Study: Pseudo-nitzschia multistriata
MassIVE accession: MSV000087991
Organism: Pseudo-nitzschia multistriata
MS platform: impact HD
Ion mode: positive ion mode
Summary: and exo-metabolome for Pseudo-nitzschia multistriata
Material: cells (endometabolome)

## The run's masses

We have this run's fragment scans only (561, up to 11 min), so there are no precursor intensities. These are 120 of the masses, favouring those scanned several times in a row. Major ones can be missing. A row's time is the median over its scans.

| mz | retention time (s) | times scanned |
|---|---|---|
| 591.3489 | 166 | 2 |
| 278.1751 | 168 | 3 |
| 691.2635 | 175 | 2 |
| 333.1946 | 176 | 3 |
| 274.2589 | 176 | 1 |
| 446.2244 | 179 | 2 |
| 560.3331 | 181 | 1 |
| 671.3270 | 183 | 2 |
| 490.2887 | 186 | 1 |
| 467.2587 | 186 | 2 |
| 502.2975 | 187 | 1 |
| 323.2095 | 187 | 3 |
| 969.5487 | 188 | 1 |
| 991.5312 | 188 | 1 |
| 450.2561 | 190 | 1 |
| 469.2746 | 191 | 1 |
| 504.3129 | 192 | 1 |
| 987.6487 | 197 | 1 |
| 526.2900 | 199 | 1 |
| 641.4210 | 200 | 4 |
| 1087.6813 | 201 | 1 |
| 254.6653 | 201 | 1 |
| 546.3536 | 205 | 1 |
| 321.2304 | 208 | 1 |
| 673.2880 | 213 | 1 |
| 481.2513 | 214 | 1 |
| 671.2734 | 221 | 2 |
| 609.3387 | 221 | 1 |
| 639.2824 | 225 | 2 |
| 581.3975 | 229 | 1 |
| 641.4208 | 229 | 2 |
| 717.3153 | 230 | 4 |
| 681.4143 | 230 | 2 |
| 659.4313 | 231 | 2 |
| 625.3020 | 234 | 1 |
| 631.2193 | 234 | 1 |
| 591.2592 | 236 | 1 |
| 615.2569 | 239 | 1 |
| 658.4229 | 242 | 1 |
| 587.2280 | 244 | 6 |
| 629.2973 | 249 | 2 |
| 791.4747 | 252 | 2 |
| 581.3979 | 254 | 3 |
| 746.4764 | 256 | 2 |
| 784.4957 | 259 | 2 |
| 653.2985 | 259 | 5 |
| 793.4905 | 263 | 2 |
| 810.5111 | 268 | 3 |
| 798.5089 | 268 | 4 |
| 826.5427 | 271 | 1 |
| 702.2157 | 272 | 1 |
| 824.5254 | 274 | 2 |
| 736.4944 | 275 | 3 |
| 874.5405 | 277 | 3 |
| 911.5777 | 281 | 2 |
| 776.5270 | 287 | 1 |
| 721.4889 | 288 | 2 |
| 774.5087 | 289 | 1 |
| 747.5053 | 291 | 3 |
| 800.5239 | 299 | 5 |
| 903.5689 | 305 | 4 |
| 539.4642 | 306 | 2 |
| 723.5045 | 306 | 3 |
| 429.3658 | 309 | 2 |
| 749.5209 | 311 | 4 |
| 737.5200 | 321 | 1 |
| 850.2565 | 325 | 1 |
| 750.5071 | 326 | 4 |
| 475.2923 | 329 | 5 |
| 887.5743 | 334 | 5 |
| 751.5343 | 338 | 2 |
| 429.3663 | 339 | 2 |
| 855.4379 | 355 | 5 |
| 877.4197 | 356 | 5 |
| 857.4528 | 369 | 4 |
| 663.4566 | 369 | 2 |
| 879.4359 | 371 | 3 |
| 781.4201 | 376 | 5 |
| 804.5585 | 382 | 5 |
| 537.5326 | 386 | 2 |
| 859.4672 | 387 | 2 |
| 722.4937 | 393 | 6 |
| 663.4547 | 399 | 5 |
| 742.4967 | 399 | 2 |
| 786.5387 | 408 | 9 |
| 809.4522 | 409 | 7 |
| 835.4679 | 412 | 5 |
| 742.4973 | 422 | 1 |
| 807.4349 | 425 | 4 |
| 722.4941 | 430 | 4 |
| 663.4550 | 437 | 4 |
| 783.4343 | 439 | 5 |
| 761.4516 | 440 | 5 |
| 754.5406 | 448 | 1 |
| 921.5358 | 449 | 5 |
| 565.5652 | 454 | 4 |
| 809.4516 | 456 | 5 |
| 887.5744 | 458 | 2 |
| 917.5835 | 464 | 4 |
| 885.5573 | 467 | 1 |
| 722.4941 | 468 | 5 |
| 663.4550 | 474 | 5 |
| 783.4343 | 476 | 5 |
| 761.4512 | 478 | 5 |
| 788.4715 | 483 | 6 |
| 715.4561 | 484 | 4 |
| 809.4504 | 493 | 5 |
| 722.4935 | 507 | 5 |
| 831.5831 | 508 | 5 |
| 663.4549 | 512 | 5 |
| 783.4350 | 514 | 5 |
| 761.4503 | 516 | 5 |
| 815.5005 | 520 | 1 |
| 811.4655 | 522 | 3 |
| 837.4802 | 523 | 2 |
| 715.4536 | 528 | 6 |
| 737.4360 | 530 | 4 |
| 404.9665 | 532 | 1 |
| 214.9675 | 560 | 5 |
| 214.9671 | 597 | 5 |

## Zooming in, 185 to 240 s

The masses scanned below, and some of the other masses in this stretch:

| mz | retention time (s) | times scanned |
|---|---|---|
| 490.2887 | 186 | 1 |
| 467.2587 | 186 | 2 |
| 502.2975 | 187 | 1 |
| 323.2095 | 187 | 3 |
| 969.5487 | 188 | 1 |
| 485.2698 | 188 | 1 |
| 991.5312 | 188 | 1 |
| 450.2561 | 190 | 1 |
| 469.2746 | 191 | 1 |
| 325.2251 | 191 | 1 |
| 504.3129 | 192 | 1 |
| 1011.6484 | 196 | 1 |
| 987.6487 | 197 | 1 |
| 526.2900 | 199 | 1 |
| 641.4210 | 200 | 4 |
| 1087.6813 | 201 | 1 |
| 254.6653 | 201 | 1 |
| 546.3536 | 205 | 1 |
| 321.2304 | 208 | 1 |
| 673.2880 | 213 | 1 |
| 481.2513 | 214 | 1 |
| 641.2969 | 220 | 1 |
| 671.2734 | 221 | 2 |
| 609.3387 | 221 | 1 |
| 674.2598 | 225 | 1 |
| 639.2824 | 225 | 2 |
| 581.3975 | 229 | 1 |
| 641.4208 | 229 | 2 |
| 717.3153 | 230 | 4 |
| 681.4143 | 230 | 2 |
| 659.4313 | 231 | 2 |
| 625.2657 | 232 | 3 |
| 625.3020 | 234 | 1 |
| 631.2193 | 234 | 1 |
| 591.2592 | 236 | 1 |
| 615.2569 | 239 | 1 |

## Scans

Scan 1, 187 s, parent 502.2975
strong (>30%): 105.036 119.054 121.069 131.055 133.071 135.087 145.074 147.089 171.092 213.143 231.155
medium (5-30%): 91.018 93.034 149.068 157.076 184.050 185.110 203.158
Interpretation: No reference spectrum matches. Formula: undetermined. By mass alone: 171.092 C11H11N2+, 157.076 C10H9N2+.

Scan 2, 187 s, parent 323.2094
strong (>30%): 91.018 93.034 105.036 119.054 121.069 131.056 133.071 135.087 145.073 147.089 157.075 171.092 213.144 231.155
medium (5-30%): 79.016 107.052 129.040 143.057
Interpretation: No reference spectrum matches. Formula: undetermined. By mass alone: 171.092 C11H11N2+, 93.034 C6H5O+.

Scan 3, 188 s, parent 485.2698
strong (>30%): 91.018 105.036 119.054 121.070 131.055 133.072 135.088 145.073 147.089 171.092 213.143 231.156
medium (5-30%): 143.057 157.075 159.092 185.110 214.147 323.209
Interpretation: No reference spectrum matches. Formula: undetermined. By mass alone: 171.092 C11H11N2+.

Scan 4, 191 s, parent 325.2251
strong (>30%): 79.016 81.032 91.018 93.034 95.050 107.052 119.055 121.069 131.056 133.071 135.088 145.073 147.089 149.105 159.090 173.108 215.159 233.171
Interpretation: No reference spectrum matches. Formula: undetermined. By mass alone: 173.108 C11H13N2+, 95.050 C6H7O+, 93.034 C6H5O+.

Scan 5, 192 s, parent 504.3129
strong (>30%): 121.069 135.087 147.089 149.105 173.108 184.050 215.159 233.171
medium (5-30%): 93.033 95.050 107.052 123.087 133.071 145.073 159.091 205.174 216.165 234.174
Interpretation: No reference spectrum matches. Formula: undetermined. By mass alone: 173.108 C11H13N2+, 93.033 C6H5O+.

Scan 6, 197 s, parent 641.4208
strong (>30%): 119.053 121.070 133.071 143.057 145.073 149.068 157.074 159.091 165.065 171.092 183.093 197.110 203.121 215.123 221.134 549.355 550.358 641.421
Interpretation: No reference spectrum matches. Formula: undetermined. By mass alone: 171.092 C11H11N2+.

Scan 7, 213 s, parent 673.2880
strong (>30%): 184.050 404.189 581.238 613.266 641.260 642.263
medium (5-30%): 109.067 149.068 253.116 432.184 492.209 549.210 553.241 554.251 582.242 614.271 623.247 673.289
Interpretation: C36H41N4O9+; most likely C36H40N4O9 as [M+H]+. No structure assigned.
Assigned peaks:
  m/z 492.209 C24H32N2O9+•
  m/z 553.241 C29H35N3O8+•
  m/z 581.238 C33H33N4O6+
  m/z 613.266 C34H37N4O7+
  m/z 641.260 C35H37N4O8+
  m/z 673.289 C36H41N4O9+ (precursor)

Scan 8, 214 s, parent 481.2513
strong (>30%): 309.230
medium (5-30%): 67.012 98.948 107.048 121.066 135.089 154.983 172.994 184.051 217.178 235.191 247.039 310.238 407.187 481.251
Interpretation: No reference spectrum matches. Candidate ion formulas, none certain: C19H37N4O10+ 0.08.

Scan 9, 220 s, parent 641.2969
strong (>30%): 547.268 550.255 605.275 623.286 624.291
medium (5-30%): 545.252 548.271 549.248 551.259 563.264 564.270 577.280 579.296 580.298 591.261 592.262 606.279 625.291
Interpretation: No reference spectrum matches. Candidate ion formulas, none certain: C34H40F3N4O5+ 0.50; C36H44ClF2N2O4+ 0.50. Mass differences fit H2O to 623.286, 2 H2O to 605.275.

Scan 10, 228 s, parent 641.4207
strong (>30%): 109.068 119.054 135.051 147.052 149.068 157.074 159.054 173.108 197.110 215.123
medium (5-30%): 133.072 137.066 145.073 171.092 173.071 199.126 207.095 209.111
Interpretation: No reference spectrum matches. Formula: undetermined. By mass alone: 173.108 C11H13N2+, 171.092 C11H11N2+.

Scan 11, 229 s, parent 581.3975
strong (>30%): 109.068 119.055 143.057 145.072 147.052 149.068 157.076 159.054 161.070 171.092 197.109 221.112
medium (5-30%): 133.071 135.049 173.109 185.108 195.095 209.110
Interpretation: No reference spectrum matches. Formula: undetermined. By mass alone: 171.092 C11H11N2+, 157.076 C10H9N2+.

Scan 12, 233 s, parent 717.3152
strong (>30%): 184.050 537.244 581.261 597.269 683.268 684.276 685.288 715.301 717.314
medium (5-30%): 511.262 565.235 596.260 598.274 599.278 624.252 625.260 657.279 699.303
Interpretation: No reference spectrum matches. Formula: undetermined. Mass differences fit H2O to 699.303, CH4O to 685.288.

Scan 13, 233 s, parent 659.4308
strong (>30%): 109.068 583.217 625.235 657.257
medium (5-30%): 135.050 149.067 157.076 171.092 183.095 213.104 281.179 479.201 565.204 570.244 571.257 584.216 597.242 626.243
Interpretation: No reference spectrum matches. Formula: undetermined. By mass alone: 171.092 C11H11N2+, 157.076 C10H9N2+.

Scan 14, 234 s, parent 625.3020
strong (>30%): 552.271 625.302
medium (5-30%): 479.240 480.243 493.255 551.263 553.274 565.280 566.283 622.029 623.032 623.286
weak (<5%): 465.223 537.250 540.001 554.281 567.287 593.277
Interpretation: Best ion formula, uncertain: C36H41N4O6+. A better scan would help confirm this.
Assigned peaks:
  m/z 479.240 C27H33N3O5+•
  m/z 480.243 C34H30N3+
  m/z 537.250 C32H33N4O4+
  m/z 552.271 C33H36N4O4+•
  m/z 565.280 C34H37N4O4+
  m/z 593.277 C35H37N4O5+
  m/z 625.302 C36H41N4O6+ (precursor)
Ranked candidates for C36H40N4O6 [M+H]+:
  5% COC(=O)CCC1=C(C)c2cc3[nH]c(cc3C)cc3[nH]c(cc4nc(cc1n2)C(CCC(=O)OC)=C4C)c(CCC(=O)OC)c3C
  4% COC(=O)CCc1c2[nH]c(c1C)C=c1[nH]c(c(C)c1C(C)=O)=Cc1[nH]c(c(C)c1C(C)=O)C=c1[nH]c(c(CCC(=O)OC)c1C)=C2
  4% CCC1=C(C)C2=CC3=C(C=CO)C(C)(O)C(=CC4=NC(=CC5=NC(=CC1=N2)C(C)=C5CCC(=O)OC)C(CCC(=O)OC)=C4C)N3
  87% none of these

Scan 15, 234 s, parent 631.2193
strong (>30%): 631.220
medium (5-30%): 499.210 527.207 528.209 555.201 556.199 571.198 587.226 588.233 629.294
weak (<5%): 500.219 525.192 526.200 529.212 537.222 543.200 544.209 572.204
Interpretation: C36H31N4O7+; most likely C36H30N4O7 as [M+H]+. No structure assigned.
Assigned peaks:
  m/z 500.219 C32H28N4O2+•
  m/z 555.201 C34H27N4O4+
  m/z 556.199 C35H28N2O5+•
  m/z 571.198 C34H27N4O5+
  m/z 572.204 C34H28N4O5+•
  m/z 631.220 C36H31N4O7+ (precursor)
Ranked candidates for C36H30N4O7 [M+H]+:
  22% C=CC1=C(C(=O)OC)c2cc3[nH]c(cc4nc(c5c6[nH]c(cc1n2)c(C)c6C(=O)C5C(=O)OC)C(C=CC(=O)O)=C4C)c(C)c3C=C
  78% none of these

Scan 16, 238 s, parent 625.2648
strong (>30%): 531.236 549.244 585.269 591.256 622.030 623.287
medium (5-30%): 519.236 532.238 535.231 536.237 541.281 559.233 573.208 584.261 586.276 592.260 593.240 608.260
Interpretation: Best ion formula, uncertain: C35H37N4O7+. A better scan would help confirm this.

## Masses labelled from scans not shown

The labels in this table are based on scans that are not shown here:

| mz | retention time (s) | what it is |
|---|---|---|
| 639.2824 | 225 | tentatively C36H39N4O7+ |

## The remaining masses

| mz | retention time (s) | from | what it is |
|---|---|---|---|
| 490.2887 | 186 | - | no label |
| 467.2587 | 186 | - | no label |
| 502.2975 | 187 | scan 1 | no label |
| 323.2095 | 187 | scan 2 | no label |
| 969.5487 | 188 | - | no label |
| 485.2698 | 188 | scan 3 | no label |
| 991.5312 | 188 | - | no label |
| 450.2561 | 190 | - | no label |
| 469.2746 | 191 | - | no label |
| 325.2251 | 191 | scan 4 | no label |
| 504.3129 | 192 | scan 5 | no label |
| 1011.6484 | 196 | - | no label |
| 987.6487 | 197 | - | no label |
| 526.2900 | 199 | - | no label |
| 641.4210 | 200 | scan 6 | no label |
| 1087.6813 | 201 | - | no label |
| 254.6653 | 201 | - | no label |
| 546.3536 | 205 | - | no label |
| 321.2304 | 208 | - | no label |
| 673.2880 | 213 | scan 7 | probably C36H40N4O9 [M+H]+ |
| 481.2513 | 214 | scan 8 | no label |
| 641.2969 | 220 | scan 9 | no label |
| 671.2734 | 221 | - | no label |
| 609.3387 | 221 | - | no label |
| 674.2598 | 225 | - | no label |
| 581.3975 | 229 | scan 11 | no label |
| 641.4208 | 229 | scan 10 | no label |
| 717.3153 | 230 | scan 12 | no label |
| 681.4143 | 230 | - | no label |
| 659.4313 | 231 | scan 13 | no label |
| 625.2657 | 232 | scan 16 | tentatively C35H37N4O7+ |
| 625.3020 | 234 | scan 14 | tentatively C36H41N4O6+ |
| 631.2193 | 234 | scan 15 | probably C36H30N4O7 [M+H]+ |
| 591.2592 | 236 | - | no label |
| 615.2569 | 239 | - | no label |